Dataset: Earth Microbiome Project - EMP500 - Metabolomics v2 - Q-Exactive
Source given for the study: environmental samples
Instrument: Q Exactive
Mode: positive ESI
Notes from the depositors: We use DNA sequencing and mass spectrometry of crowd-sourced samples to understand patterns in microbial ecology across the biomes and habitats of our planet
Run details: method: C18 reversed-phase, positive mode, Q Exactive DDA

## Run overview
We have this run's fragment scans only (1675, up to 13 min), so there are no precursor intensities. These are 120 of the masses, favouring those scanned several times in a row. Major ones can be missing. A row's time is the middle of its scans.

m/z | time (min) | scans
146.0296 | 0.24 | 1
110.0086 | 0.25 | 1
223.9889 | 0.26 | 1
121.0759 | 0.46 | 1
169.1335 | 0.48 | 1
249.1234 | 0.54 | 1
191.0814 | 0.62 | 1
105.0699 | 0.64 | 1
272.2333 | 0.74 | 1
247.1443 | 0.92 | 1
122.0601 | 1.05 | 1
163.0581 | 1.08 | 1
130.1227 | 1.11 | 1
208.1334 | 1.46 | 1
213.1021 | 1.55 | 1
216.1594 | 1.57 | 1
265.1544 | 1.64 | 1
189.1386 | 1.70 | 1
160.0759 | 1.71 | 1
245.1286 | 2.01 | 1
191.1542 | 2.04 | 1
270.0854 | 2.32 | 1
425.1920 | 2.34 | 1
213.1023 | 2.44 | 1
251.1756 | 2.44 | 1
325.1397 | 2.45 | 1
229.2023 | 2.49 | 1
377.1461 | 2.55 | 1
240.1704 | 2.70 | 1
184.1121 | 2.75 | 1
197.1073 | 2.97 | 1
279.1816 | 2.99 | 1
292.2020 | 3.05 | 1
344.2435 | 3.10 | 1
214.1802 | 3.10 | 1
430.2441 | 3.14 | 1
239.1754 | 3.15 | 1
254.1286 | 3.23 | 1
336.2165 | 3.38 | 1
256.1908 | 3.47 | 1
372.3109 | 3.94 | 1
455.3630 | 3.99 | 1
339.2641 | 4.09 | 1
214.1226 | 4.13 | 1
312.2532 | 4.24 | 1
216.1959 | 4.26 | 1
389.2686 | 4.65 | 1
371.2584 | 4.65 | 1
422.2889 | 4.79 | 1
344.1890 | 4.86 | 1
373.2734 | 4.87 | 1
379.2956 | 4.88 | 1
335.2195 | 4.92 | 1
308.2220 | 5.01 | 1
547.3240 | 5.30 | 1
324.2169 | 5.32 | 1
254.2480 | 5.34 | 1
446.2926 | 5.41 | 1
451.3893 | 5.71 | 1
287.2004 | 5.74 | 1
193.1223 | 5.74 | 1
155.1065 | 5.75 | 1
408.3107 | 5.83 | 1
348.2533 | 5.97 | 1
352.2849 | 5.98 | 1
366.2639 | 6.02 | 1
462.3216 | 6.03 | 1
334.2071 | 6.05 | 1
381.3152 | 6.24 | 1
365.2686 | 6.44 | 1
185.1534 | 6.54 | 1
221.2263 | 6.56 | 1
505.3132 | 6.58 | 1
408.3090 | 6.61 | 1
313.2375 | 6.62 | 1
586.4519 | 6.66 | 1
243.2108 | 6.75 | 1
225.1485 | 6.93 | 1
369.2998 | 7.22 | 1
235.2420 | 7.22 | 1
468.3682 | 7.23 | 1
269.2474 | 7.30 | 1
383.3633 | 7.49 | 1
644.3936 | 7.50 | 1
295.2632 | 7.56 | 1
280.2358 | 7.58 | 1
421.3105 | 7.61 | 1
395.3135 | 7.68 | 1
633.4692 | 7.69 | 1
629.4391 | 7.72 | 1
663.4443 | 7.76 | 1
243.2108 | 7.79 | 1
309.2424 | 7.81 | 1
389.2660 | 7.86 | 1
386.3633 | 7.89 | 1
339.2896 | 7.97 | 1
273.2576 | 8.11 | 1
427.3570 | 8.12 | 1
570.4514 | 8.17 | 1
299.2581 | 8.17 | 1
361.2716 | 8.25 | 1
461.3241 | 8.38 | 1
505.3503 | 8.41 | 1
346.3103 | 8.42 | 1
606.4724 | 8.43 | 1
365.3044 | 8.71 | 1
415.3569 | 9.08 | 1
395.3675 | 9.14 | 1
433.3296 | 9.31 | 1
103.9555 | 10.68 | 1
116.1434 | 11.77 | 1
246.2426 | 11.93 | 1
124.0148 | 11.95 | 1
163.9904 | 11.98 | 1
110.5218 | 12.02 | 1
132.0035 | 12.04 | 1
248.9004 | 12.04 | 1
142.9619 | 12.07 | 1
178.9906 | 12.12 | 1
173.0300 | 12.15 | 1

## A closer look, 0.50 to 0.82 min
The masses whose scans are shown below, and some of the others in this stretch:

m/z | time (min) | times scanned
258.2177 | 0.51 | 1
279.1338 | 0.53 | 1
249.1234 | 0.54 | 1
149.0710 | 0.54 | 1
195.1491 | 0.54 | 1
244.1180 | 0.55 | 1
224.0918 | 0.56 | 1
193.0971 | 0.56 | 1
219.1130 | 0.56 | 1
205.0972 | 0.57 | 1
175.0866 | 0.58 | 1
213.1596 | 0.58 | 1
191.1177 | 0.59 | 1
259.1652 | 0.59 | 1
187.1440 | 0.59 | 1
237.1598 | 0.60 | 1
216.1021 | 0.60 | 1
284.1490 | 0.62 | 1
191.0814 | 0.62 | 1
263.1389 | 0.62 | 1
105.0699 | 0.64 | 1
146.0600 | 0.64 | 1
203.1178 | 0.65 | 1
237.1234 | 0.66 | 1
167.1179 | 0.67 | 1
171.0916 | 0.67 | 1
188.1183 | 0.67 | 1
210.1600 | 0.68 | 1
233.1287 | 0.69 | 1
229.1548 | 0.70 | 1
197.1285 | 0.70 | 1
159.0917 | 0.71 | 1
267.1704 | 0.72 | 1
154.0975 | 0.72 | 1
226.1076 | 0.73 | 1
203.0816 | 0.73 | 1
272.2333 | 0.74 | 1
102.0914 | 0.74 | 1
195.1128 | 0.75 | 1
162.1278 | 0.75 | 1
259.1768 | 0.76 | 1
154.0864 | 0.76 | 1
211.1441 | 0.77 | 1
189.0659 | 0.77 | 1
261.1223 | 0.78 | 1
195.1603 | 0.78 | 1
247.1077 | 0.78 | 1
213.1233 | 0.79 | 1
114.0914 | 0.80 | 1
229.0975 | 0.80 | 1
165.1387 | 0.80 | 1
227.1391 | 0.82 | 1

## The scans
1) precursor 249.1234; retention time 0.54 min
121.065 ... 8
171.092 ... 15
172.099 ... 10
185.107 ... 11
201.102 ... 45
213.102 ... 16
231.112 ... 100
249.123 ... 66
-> Ion C13H17N2O3+, likely [M+H]+ of C13H16N2O3; structure open.
Annotated peaks:
  m/z 249.123 C13H17N2O3+ precursor
  m/z 231.112 C13H15N2O2+ (loss of H2O)
  m/z 213.102 C13H13N2O+ (loss of 2 H2O)
  m/z 201.102 C12H13N2O+ (loss of CH4O2)
  m/z 185.107 C12H13N2+ (loss of CH2O2 + H2O)
  m/z 172.099 C11H12N2+•
  m/z 171.092 C11H11N2+ (loss of C2H6O3)
  m/z 121.065 C8H9O+ (loss of C5H8N2O2)

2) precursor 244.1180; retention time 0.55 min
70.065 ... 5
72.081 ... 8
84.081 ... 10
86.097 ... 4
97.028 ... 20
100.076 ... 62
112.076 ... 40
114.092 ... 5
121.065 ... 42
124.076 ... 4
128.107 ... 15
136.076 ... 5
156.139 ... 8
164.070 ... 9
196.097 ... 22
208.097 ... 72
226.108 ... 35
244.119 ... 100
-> Ion formula C11H18NO5+; adduct and structure open.
Candidates for C11H19NO6 [M+H-H2O]+, with the chance of each:
  O=C1CCCCN1CC1(O)OC(CO)C(O)C1O (in silico): 9%
  O=C1CCCCN1CC1(O)OCC(O)C(O)C1O (in silico): 4%
  other: 87%
Annotated peaks:
  m/z 244.119 C11H18NO5+ precursor
  m/z 226.108 C11H16NO4+ (loss of H2O)
  m/z 208.097 C11H14NO3+ (loss of 2 H2O)
  m/z 196.097 C10H14NO3+ (loss of CH4O2)
  m/z 164.070 C9H10NO2+
  m/z 156.139 C9H18NO+ (loss of C2O4)
  m/z 136.076 C8H10NO+ (loss of C3H8O4)
  m/z 128.107 C7H14NO+ (loss of C4H4O4)
  m/z 124.076 C7H10NO+ (loss of C4H8O4)
  m/z 121.065 C8H9O+ (loss of C3H9NO4)
  m/z 114.092 C6H12NO+ (loss of C5H6O4)
  m/z 112.076 C6H10NO+ (loss of C5H8O4)
  m/z 100.076 C5H10NO+ (loss of C6H8O4)
  m/z 97.028 C5H5O2+ (loss of C6H13NO3)
  m/z 86.097 C5H12N+ (loss of C6H6O5)
  m/z 84.081 C5H10N+ (loss of C6H8O5)
  m/z 72.081 C4H10N+ (loss of C7H8O5)
  m/z 70.065 C4H8N+ (loss of C7H10O5)

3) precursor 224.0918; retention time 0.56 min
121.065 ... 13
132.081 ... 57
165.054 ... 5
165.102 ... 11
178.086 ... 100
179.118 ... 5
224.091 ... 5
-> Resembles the [M+H]+ spectrum of a known compound (CC(C)CC(NC(Cc1ccccc1)C(=O)O)C(=O)O, m/z 280.1543); the precursor differs by -C4H8. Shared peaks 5, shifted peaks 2. Likely C11H13NO4, observed as [M+H]+. The link is tentative.
Annotated peaks:
  m/z 224.091 C11H14NO4+ precursor
  m/z 178.086 C10H12NO2+ (loss of CH2O2)
  m/z 132.081 C9H10N+ (loss of C2H4O4)

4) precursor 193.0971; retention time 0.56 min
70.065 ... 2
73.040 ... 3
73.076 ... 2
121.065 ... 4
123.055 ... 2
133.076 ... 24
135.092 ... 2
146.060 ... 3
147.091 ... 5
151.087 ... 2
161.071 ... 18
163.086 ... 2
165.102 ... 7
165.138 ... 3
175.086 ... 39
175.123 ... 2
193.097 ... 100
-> Ion formula C10H13N2O2+; adduct and structure open.
Annotated peaks:
  m/z 193.097 C10H13N2O2+ precursor
  m/z 175.086 C10H11N2O+ (loss of H2O)
  m/z 165.102 C9H13N2O+ (loss of CO)
  m/z 163.086 C9H11N2O+ (loss of CH2O)
  m/z 161.071 C9H9N2O+ (loss of CH4O)
  m/z 151.087 C8H11N2O+ (loss of C2H2O)
  m/z 147.091 C9H11N2+ (loss of CH2O2)
  m/z 146.060 C9H8NO+ (loss of CH5NO)
  m/z 135.092 C8H11N2+ (loss of C2H2O2)
  m/z 133.076 C8H9N2+ (loss of C2H4O2)
  m/z 123.055 C6H7N2O+ (loss of C4H6O)
  m/z 121.065 C8H9O+ (loss of C2H4N2O)
  m/z 73.076 C3H9N2+ (loss of C7H4O2)
  m/z 73.040 C2H5N2O+ (loss of C8H8O)
  m/z 70.065 C4H8N+ (loss of C6H5NO2)

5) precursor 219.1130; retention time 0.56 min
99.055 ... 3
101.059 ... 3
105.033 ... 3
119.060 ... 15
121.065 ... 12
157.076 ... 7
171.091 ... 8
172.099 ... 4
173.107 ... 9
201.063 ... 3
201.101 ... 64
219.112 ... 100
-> Ion C12H15N2O2+, likely [M+H]+ of C12H14N2O2; structure open.
Annotated peaks:
  m/z 219.112 C12H15N2O2+ precursor
  m/z 201.101 C12H13N2O+ (loss of H2O)
  m/z 173.107 C11H13N2+ (loss of CH2O2)
  m/z 171.091 C11H11N2+ (loss of CH4O2)
  m/z 157.076 C10H9N2+ (loss of C2H6O2)
  m/z 121.065 C8H9O+ (loss of C4H6N2O)
  m/z 119.060 C7H7N2+ (loss of C5H8O2)
  m/z 105.033 C7H5O+ (loss of C5H10N2O)
  m/z 101.059 C5H9O2+ (loss of C7H6N2)
  m/z 99.055 C4H7N2O+ (loss of C8H8O)

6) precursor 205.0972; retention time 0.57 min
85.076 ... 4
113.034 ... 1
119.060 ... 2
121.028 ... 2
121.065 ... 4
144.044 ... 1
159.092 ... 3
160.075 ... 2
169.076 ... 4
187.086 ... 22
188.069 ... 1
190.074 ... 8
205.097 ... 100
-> Ion formula C11H13N2O2+; adduct and structure open.
Annotated peaks:
  m/z 205.097 C11H13N2O2+ precursor
  m/z 190.074 C10H10N2O2+•
  m/z 187.086 C11H11N2O+ (loss of H2O)
  m/z 169.076 C11H9N2+ (loss of 2 H2O)
  m/z 160.075 C10H10NO+ (loss of CH3NO)
  m/z 159.092 C10H11N2+ (loss of CH2O2)
  m/z 144.044 C9H6NO+ (loss of C2H7NO)
  m/z 121.065 C8H9O+ (loss of C3H4N2O)
  m/z 121.028 C7H5O2+ (loss of C4H8N2)
  m/z 119.060 C7H7N2+ (loss of C4H6O2)
  m/z 113.034 C4H5N2O2+ (loss of C7H8)
  m/z 85.076 C4H9N2+ (loss of C7H4O2)

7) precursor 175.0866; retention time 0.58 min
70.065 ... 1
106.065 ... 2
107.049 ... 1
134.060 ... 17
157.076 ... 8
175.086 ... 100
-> Ion formula C10H11N2O+; adduct and structure open.
Annotated peaks:
  m/z 175.086 C10H11N2O+ precursor
  m/z 157.076 C10H9N2+ (loss of H2O)
  m/z 134.060 C8H8NO+ (loss of C2H3N)
  m/z 107.049 C7H7O+ (loss of C3H4N2)
  m/z 106.065 C7H8N+ (loss of C3H3NO)
  m/z 70.065 C4H8N+ (loss of C6H3NO)

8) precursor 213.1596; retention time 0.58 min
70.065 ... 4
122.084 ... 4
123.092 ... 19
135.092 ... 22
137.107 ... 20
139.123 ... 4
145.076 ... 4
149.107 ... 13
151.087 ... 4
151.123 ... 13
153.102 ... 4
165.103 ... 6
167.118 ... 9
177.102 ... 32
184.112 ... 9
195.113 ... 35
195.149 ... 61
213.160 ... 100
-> Ion formula C11H21N2O2+; adduct and structure open.
Annotated peaks:
  m/z 213.160 C11H21N2O2+ precursor
  m/z 195.149 C11H19N2O+ (loss of H2O)
  m/z 167.118 C9H15N2O+ (loss of C2H6O)
  m/z 165.103 C9H13N2O+
  m/z 153.102 C8H13N2O+ (loss of C3H8O)
  m/z 151.123 C9H15N2+ (loss of C2H6O2)
  m/z 151.087 C8H11N2O+
  m/z 149.107 C9H13N2+
  m/z 139.123 C8H15N2+ (loss of C3H6O2)
  m/z 137.107 C8H13N2+ (loss of C3H8O2)
  m/z 135.092 C8H11N2+
  m/z 123.092 C7H11N2+ (loss of C4H10O2)
  m/z 70.065 C4H8N+ (loss of C7H13NO2)

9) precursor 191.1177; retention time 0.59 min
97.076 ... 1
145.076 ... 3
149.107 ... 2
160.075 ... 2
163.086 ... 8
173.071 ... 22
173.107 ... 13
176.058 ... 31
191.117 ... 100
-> Ion formula C11H15N2O+; adduct and structure open. A better scan would help confirm this.

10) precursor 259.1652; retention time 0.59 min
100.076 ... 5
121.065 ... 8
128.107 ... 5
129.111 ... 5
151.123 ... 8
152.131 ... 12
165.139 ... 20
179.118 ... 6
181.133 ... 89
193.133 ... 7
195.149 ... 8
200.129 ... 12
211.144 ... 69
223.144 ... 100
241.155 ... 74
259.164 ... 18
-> Ion C12H23N2O4+, likely [M+H]+ of C12H22N2O4; structure open. Likely class: Azoles.
Candidates for C12H22N2O4 [M+H]+, with the chance of each:
  CCCCCc1ncc(C(O)C(O)C(O)CO)[nH]1 (in silico): 21%
  other: 79%
Annotated peaks:
  m/z 259.164 C12H23N2O4+ precursor
  m/z 241.155 C12H21N2O3+ (loss of H2O)
  m/z 223.144 C12H19N2O2+ (loss of 2 H2O)
  m/z 211.144 C11H19N2O2+ (loss of CH4O2)
  m/z 200.129 C10H18NO3+ (loss of C2H5NO)
  m/z 195.149 C11H19N2O+ (loss of CH2O2 + H2O)
  m/z 193.133 C11H17N2O+
  m/z 181.133 C10H17N2O+ (loss of C2H6O3)
  m/z 179.118 C10H15N2O+
  m/z 165.139 C10H17N2+ (loss of C2H6O4)
  m/z 151.123 C9H15N2+ (loss of C3H8O4)
  m/z 128.107 C7H14NO+ (loss of C5H9NO3)
  m/z 121.065 C8H9O+
  m/z 100.076 C5H10NO+ (loss of C7H13NO3)

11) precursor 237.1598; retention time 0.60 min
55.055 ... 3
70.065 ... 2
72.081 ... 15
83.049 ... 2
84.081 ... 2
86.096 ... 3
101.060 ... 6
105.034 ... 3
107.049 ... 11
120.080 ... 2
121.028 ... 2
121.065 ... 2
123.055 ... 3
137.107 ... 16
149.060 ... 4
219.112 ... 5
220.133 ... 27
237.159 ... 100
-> Ion C13H21N2O2+, likely [M+H]+ of C13H20N2O2; structure open.
Candidates for C13H20N2O2 [M+H]+, with the chance of each:
  N-(4-aminobutyl)-3-(4-hydroxyphenyl)propanimidic acid, NCCCCNC(=O)CCc1ccc(O)cc1: 51%
  N-(4-aminobutyl)-3-(2-hydroxyphenyl)propanamide, NCCCCNC(=O)CCc1ccccc1O: 4%
  other: 45%
Annotated peaks:
  m/z 237.159 C13H21N2O2+ precursor
  m/z 220.133 C13H18NO2+ (loss of NH3)
  m/z 149.060 C9H9O2+ (loss of C4H12N2)
  m/z 137.107 C8H13N2+ (loss of C5H8O2)
  m/z 123.055 C6H7N2O+ (loss of C7H14O)
  m/z 121.065 C8H9O+ (loss of C5H12N2O)
  m/z 121.028 C7H5O2+ (loss of C6H16N2)
  m/z 120.080 C8H10N+ (loss of C5H11NO2)
  m/z 107.049 C7H7O+ (loss of C6H14N2O)
  m/z 105.034 C7H5O+ (loss of C6H16N2O)
  m/z 101.060 C5H9O2+ (loss of C8H12N2)
  m/z 86.096 C5H12N+ (loss of C8H9NO2)
  m/z 84.081 C5H10N+ (loss of C8H11NO2)
  m/z 83.049 C5H7O+ (loss of C8H14N2O)
  m/z 72.081 C4H10N+ (loss of C9H11NO2)
  m/z 70.065 C4H8N+ (loss of C9H13NO2)
  m/z 55.055 C4H7+ (loss of C9H14N2O2)

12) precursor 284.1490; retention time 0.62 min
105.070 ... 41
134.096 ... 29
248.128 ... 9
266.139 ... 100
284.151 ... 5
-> Ion C14H22NO5+, likely [M+H]+ of C14H21NO5; structure open.
Candidates for C14H21NO5 [M+H]+, with the chance of each:
  3,4,5,6-tetrahydroxy-2-(2-phenylethylamino)hexanal, O=CC(NCCc1ccccc1)C(O)C(O)C(O)CO: 14%
  OCC1OC(O)(CNCCc2ccccc2)C(O)C1O (in silico): 5%
  OC1COC(O)(CNCCc2ccccc2)C(O)C1O (in silico): 5%
  OCC1(O)OC(CNCCc2ccccc2)C(O)C1O: 3%
  other: 73%
Annotated peaks:
  m/z 284.151 C14H22NO5+ precursor
  m/z 266.139 C14H20NO4+ (loss of H2O)
  m/z 248.128 C14H18NO3+ (loss of 2 H2O)
  m/z 134.096 C9H12N+ (loss of C5H10O5)
  m/z 105.070 C8H9+ (loss of C6H13NO5)

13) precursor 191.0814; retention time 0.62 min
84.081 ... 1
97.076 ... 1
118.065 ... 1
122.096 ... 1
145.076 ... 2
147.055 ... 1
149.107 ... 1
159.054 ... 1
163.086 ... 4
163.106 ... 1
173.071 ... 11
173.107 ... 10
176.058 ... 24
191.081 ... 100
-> Ion C10H11N2O2+, likely [M+H]+ of C10H10N2O2; structure open.
Annotated peaks:
  m/z 191.081 C10H11N2O2+ precursor
  m/z 176.058 C9H8N2O2+•
  m/z 173.071 C10H9N2O+ (loss of H2O)
  m/z 163.086 C9H11N2O+ (loss of CO)
  m/z 159.054 C9H7N2O+ (loss of CH4O)
  m/z 147.055 C8H7N2O+ (loss of C2H4O)
  m/z 145.076 C9H9N2+ (loss of CH2O2)
  m/z 118.065 C8H8N+ (loss of C2H3NO2)

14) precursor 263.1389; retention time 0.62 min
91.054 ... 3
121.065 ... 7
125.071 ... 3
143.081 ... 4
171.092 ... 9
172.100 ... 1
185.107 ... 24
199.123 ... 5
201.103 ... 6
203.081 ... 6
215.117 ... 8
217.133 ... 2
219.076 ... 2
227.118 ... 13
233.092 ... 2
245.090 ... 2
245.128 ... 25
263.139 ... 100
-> Ion formula C14H19N2O3+; adduct and structure open.
Annotated peaks:
  m/z 263.139 C14H19N2O3+ precursor
  m/z 245.128 C14H17N2O2+ (loss of H2O)
  m/z 233.092 C12H13N2O3+ (loss of C2H6)
  m/z 227.118 C14H15N2O+ (loss of 2 H2O)
  m/z 219.076 C11H11N2O3+ (loss of C3H8)
  m/z 217.133 C13H17N2O+ (loss of CH2O2)
  m/z 215.117 C13H15N2O+ (loss of CH4O2)
  m/z 203.081 C11H11N2O2+ (loss of C3H8O)
  m/z 201.103 C12H13N2O+ (loss of C2H6O2)
  m/z 199.123 C13H15N2+ (loss of CH2O2 + H2O)
  m/z 185.107 C12H13N2+ (loss of C2H6O3)
  m/z 171.092 C11H11N2+ (loss of C3H8O3)
  m/z 143.081 C6H11N2O2+ (loss of C8H8O)
  m/z 125.071 C6H9N2O+ (loss of C8H10O2)
  m/z 121.065 C8H9O+ (loss of C6H10N2O2)
  m/z 91.054 C7H7+ (loss of C7H12N2O3)

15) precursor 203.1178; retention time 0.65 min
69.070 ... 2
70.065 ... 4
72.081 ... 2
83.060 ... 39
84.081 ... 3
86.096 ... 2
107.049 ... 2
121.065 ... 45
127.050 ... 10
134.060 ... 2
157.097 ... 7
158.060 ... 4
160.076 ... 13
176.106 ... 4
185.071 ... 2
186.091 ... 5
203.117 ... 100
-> Ion formula C12H15N2O+; adduct and structure open.
Candidates for C12H15N2O [M]+, with the chance of each:
  4-[2-(3-methylimidazol-3-ium-1-yl)ethyl]phenol, C[n+]1ccn(CCc2ccc(O)cc2)c1: 19%
  other: 81%
Annotated peaks:
  m/z 203.117 C12H15N2O+ precursor
  m/z 186.091 C12H12NO+ (loss of NH3)
  m/z 176.106 C11H14NO+ (loss of HCN)
  m/z 160.076 C10H10NO+ (loss of C2H5N)
  m/z 158.060 C10H8NO+ (loss of C2H7N)
  m/z 134.060 C8H8NO+ (loss of C4H7N)
  m/z 121.065 C8H9O+ (loss of C4H6N2)
  m/z 107.049 C7H7O+ (loss of C5H8N2)
  m/z 84.081 C5H10N+ (loss of C7H5NO)
  m/z 83.060 C4H7N2+ (loss of C8H8O)
  m/z 72.081 C4H10N+ (loss of C8H5NO)
  m/z 70.065 C4H8N+ (loss of C8H7NO)
  m/z 69.070 C5H9+ (loss of C7H6N2O)

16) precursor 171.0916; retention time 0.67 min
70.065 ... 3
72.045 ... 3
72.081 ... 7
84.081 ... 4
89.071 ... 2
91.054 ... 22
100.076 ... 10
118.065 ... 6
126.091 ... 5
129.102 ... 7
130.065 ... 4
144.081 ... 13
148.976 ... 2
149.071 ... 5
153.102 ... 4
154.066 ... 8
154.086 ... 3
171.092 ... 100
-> Ion C11H11N2+, likely [M+H]+ of C11H10N2; structure open.

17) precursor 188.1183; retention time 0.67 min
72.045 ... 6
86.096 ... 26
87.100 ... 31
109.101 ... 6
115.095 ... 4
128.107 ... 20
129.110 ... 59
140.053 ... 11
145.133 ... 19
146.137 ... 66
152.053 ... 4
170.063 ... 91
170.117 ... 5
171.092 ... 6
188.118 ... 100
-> Comes out with scan 16, and together they fit one molecule, C11H10N2, as [M+H]+ there and [M+NH4]+ here. So this ion is probably C11H14N3+.

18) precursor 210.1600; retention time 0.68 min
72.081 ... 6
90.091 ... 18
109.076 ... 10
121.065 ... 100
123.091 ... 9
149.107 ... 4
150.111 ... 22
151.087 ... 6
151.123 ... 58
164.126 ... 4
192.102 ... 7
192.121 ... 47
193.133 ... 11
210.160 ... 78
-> Tentative composition C11H20N3O+.
Annotated peaks:
  m/z 210.160 C11H20N3O+ precursor
  m/z 193.133 C11H17N2O+ (loss of NH3)
  m/z 151.123 C9H15N2+ (loss of C2H5NO)
  m/z 151.087 C8H11N2O+ (loss of C3H9N)
  m/z 149.107 C9H13N2+ (loss of C2H7NO)
  m/z 123.091 C7H11N2+ (loss of C4H9NO)
  m/z 121.065 C8H9O+ (loss of C3H11N3)
  m/z 109.076 C6H9N2+ (loss of C5H11NO)
  m/z 90.091 C4H12NO+ (loss of C7H8N2)
  m/z 72.081 C4H10N+ (loss of C7H10N2O)

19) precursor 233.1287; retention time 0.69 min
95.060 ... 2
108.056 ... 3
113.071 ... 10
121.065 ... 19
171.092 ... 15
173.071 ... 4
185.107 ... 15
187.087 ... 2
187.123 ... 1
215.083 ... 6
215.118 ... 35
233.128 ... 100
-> Ion formula C13H17N2O2+; adduct and structure open.
Annotated peaks:
  m/z 233.128 C13H17N2O2+ precursor
  m/z 215.118 C13H15N2O+ (loss of H2O)
  m/z 187.123 C12H15N2+ (loss of CH2O2)
  m/z 187.087 C11H11N2O+ (loss of C2H6O)
  m/z 185.107 C12H13N2+ (loss of CH4O2)
  m/z 173.071 C10H9N2O+ (loss of C3H8O)
  m/z 171.092 C11H11N2+ (loss of C2H6O2)
  m/z 121.065 C8H9O+ (loss of C5H8N2O)
  m/z 113.071 C5H9N2O+ (loss of C8H8O)
  m/z 95.060 C5H7N2+ (loss of C8H10O2)

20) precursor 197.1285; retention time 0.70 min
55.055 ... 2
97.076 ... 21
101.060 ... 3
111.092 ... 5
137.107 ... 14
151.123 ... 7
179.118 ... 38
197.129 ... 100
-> Ion formula C10H17N2O2+; adduct and structure open.
Annotated peaks:
  m/z 197.129 C10H17N2O2+ precursor
  m/z 179.118 C10H15N2O+ (loss of H2O)
  m/z 151.123 C9H15N2+ (loss of CH2O2)
  m/z 137.107 C8H13N2+ (loss of C2H4O2)
  m/z 111.092 C6H11N2+ (loss of C4H6O2)
  m/z 101.060 C5H9O2+ (loss of C5H8N2)
  m/z 97.076 C5H9N2+ (loss of C5H8O2)
  m/z 55.055 C4H7+ (loss of C6H10N2O2)

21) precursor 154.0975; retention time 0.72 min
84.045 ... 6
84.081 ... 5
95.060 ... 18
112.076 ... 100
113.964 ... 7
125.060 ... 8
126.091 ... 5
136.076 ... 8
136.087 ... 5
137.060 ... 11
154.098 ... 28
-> Ion C7H12N3O+, likely [M+H]+ of C7H11N3O; structure open.
Annotated peaks:
  m/z 154.098 C7H12N3O+ precursor
  m/z 136.087 C7H10N3+ (loss of H2O)
  m/z 112.076 C6H10NO+ (loss of CH2N2)
  m/z 95.060 C5H7N2+ (loss of C2H5NO)
  m/z 84.081 C5H10N+ (loss of C2H2N2O)
  m/z 84.045 C4H6NO+ (loss of C3H6N2)

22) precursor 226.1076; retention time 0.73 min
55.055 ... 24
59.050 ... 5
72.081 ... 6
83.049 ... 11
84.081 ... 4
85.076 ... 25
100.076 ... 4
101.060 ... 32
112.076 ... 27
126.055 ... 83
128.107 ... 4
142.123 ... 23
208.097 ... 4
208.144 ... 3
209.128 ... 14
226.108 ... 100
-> Ion C11H16NO4+, likely [M+H]+ of C11H15NO4; structure open.
Candidates for C11H15NO4 [M+H]+, with the chance of each:
  5-(3-hydroxy-2-methyl-4-oxo-1-pyridinyl)pentanoic acid, Cc1c(O)c(=O)ccn1CCCCC(=O)O: 15%
  other: 85%
Annotated peaks:
  m/z 226.108 C11H16NO4+ precursor
  m/z 208.097 C11H14NO3+ (loss of H2O)
  m/z 142.123 C8H16NO+ (loss of C3O3)
  m/z 128.107 C7H14NO+ (loss of C4H2O3)
  m/z 126.055 C6H8NO2+ (loss of C5H8O2)
  m/z 112.076 C6H10NO+ (loss of C5H6O3)
  m/z 101.060 C5H9O2+ (loss of C6H7NO2)
  m/z 100.076 C5H10NO+ (loss of C6H6O3)
  m/z 84.081 C5H10N+ (loss of C6H6O4)
  m/z 83.049 C5H7O+ (loss of C6H9NO3)
  m/z 72.081 C4H10N+ (loss of C7H6O4)
  m/z 59.050 C3H7O+ (loss of C8H9NO3)
  m/z 55.055 C4H7+ (loss of C7H9NO4)

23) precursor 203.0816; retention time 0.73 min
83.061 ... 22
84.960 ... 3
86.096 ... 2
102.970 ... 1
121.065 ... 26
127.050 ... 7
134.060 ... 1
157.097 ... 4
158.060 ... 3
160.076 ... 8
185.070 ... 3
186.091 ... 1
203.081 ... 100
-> Ion formula C11H11N2O2+; adduct and structure open.
Annotated peaks:
  m/z 203.081 C11H11N2O2+ precursor
  m/z 185.070 C11H9N2O+ (loss of H2O)
  m/z 160.076 C10H10NO+ (loss of HNCO)
  m/z 158.060 C10H8NO+ (loss of CH3NO)
  m/z 134.060 C8H8NO+ (loss of C3H3NO)
  m/z 127.050 C5H7N2O2+ (loss of C6H4)
  m/z 121.065 C8H9O+ (loss of C3H2N2O)
  m/z 83.061 C4H7N2+ (loss of C7H4O2)

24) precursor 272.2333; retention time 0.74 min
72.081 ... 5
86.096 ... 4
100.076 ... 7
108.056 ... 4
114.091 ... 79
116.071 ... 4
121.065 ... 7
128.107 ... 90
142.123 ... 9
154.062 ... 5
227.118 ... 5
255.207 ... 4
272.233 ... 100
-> Ion formula C14H30N3O2+; adduct and structure open.
Annotated peaks:
  m/z 272.233 C14H30N3O2+ precursor
  m/z 255.207 C14H27N2O2+ (loss of NH3)
  m/z 142.123 C8H16NO+ (loss of C6H14N2O)
  m/z 128.107 C7H14NO+ (loss of C7H16N2O)
  m/z 121.065 C8H9O+
  m/z 116.071 C5H10NO2+ (loss of C9H20N2)
  m/z 114.091 C6H12NO+ (loss of C8H18N2O)
  m/z 108.056 C5H6N3+
  m/z 100.076 C5H10NO+ (loss of C9H20N2O)
  m/z 86.096 C5H12N+ (loss of C9H18N2O2)
  m/z 72.081 C4H10N+

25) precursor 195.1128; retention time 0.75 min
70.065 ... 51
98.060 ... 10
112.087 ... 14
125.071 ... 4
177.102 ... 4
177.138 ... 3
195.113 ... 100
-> Ion formula C10H15N2O2+; adduct and structure open.
Annotated peaks:
  m/z 195.113 C10H15N2O2+ precursor
  m/z 177.102 C10H13N2O+ (loss of H2O)
  m/z 125.071 C6H9N2O+ (loss of C4H6O)
  m/z 98.060 C5H8NO+ (loss of C5H7NO)
  m/z 70.065 C4H8N+ (loss of C6H7NO2)

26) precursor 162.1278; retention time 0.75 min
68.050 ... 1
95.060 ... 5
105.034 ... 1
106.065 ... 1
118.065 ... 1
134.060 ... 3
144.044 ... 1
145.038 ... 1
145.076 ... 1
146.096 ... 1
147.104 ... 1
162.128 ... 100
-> Mass differences fit C4H8 to 106.065. Fragments with one fitting formula: 146.096 C10H12N+, 118.065 C8H8N+, 106.065 C7H8N+, 68.050 C4H6N+. No confident formula. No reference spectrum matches.

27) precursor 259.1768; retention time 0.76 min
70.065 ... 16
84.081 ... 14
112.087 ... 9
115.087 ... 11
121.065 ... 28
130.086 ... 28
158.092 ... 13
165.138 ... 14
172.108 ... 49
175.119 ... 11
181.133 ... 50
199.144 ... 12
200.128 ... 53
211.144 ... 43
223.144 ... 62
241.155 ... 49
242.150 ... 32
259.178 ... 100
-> Tentative composition C11H23N4O3+. Likely class: Carboxylic acids and derivatives.
Annotated peaks:
  m/z 259.178 C11H23N4O3+ precursor
  m/z 242.150 C11H20N3O3+ (loss of NH3)
  m/z 200.128 C10H18NO3+ (loss of CH5N3)
  m/z 199.144 C10H19N2O2+ (loss of CH4N2O)
  m/z 181.133 C10H17N2O+ (loss of CH6N2O2)
  m/z 175.119 C6H15N4O2+ (loss of C5H8O)
  m/z 172.108 C7H14N3O2+ (loss of C4H9NO)
  m/z 165.138 C10H17N2+ (loss of CH6N2O3)
  m/z 158.092 C6H12N3O2+ (loss of C5H11NO)
  m/z 130.086 C6H12NO2+ (loss of C5H11N3O)
  m/z 121.065 C8H9O+
  m/z 115.087 C5H11N2O+ (loss of C6H12N2O2)
  m/z 112.087 C5H10N3+ (loss of C6H13NO3)
  m/z 84.081 C5H10N+ (loss of C6H13N3O3)
  m/z 70.065 C4H8N+ (loss of C7H15N3O3)

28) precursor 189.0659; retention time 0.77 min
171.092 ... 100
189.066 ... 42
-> Ion formula C10H9N2O2+; adduct and structure open. A better scan would help confirm this. Much of the strong signal is not assigned to this ion.

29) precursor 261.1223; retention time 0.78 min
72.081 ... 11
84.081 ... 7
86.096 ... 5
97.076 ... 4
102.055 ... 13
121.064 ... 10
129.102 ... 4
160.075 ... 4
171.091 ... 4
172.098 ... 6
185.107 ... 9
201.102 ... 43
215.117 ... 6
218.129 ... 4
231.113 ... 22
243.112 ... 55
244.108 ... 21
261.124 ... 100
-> Mass differences fit H2O to 243.112, CH2O2 to 215.117, C2H4O2 to 201.102. Fragments with one fitting formula: 171.091 C11H11N2+, 102.055 C4H8NO2+, 97.076 C5H9N2+, 86.096 C5H12N+, 84.081 C5H10N+, 72.081 C4H10N+. No confident formula. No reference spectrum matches.

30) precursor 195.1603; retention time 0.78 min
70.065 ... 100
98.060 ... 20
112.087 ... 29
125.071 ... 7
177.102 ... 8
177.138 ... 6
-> Ion formula C10H19N4+; adduct and structure open.
Annotated peaks:
  m/z 112.087 C5H10N3+ (loss of C5H9N)
  m/z 70.065 C4H8N+ (loss of C6H11N3)

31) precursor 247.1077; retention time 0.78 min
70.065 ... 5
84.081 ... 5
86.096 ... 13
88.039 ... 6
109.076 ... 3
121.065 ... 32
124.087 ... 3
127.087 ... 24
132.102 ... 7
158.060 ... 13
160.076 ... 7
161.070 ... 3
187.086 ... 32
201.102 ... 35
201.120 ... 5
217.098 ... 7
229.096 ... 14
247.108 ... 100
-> Ion C13H15N2O3+, likely [M+H]+ of C13H14N2O3; structure open.
Candidates for C13H14N2O3 [M+H]+, with the chance of each:
  CC(=O)C(=O)NCCc1c[nH]c2ccc(O)cc12 (in silico): 7%
  N-Acetyltryptophan, CC(=O)NC(Cc1c[nH]c2ccccc12)C(=O)O: 4%
  CC(=O)N(C=O)CCc1c[nH]c2ccc(O)cc12 (in silico): 3%
  other: 86%
Annotated peaks:
  m/z 247.108 C13H15N2O3+ precursor
  m/z 217.098 C12H13N2O2+ (loss of CH2O)
  m/z 201.102 C12H13N2O+ (loss of CH2O2)
  m/z 187.086 C11H11N2O+ (loss of C2H4O2)
  m/z 161.070 C9H9N2O+ (loss of C4H6O2)
  m/z 160.076 C10H10NO+ (loss of C3H5NO2)
  m/z 158.060 C10H8NO+ (loss of C3H7NO2)
  m/z 127.087 C6H11N2O+ (loss of C7H4O2)
  m/z 121.065 C8H9O+ (loss of C5H6N2O2)
  m/z 109.076 C6H9N2+ (loss of C7H6O3)
  m/z 88.039 C3H6NO2+ (loss of C10H9NO)
  m/z 84.081 C5H10N+ (loss of C8H5NO3)
  m/z 70.065 C4H8N+ (loss of C9H7NO3)

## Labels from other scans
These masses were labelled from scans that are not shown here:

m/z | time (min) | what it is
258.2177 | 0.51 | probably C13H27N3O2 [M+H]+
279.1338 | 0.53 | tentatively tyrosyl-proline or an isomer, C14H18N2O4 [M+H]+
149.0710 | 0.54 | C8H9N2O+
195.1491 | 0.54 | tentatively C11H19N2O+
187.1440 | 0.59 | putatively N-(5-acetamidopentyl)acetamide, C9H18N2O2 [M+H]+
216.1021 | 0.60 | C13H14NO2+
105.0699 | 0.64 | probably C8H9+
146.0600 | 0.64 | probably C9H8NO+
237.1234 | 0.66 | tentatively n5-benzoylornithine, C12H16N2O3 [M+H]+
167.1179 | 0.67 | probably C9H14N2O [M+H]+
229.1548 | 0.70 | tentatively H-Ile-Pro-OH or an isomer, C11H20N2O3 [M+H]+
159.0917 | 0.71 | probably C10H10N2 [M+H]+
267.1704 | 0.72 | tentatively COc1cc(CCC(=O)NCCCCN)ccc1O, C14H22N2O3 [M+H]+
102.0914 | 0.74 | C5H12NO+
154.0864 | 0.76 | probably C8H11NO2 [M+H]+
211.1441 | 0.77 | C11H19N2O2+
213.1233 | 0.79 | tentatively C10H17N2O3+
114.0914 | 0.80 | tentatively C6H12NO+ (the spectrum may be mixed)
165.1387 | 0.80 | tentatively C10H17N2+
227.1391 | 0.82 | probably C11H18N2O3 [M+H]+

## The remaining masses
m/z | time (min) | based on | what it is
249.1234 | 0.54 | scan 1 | probably C13H16N2O3 [M+H]+
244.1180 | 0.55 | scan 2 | C11H18NO5+
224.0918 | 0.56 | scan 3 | probably C11H13NO4 [M+H]+
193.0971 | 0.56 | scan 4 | C10H13N2O2+
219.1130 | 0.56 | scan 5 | probably C12H14N2O2 [M+H]+
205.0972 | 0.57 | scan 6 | C11H13N2O2+
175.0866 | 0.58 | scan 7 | C10H11N2O+
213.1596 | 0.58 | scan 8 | C11H21N2O2+
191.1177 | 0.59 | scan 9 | probably C11H15N2O+
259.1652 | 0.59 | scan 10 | probably C12H22N2O4 [M+H]+
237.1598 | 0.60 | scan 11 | probably C13H20N2O2 [M+H]+
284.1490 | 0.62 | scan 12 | probably C14H21NO5 [M+H]+
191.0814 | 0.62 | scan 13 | probably C10H10N2O2 [M+H]+
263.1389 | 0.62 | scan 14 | C14H19N2O3+
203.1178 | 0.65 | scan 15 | C12H15N2O+
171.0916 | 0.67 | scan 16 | probably C11H10N2 [M+H]+
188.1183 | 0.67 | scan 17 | probably C11H14N3+ (the spectrum may be mixed)
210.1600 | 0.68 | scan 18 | tentatively C11H20N3O+
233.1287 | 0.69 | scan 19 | C13H17N2O2+
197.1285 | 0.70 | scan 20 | C10H17N2O2+
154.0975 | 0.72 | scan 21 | probably C7H11N3O [M+H]+
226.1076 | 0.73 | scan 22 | probably C11H15NO4 [M+H]+
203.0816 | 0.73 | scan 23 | C11H11N2O2+
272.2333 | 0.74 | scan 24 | C14H30N3O2+
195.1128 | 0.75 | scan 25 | C10H15N2O2+
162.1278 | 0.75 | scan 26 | unlabelled
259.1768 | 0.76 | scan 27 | tentatively C11H23N4O3+
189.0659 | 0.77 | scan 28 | probably C10H9N2O2+ (the spectrum may be mixed)
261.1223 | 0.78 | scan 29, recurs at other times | unlabelled (perhaps background, or a peak's tail)
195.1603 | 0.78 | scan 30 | C10H19N4+
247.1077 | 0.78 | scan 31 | probably C13H14N2O3 [M+H]+
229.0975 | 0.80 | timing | probably [M+H-H2O]+ of the molecule that gives 247.1077 (C13H14N2O3)

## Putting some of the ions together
- At 0.78 min, 2 masses probably come from one molecule, C13H14N2O3: 247.1077 [M+H]+ and 229.0975 [M+H-H2O]+.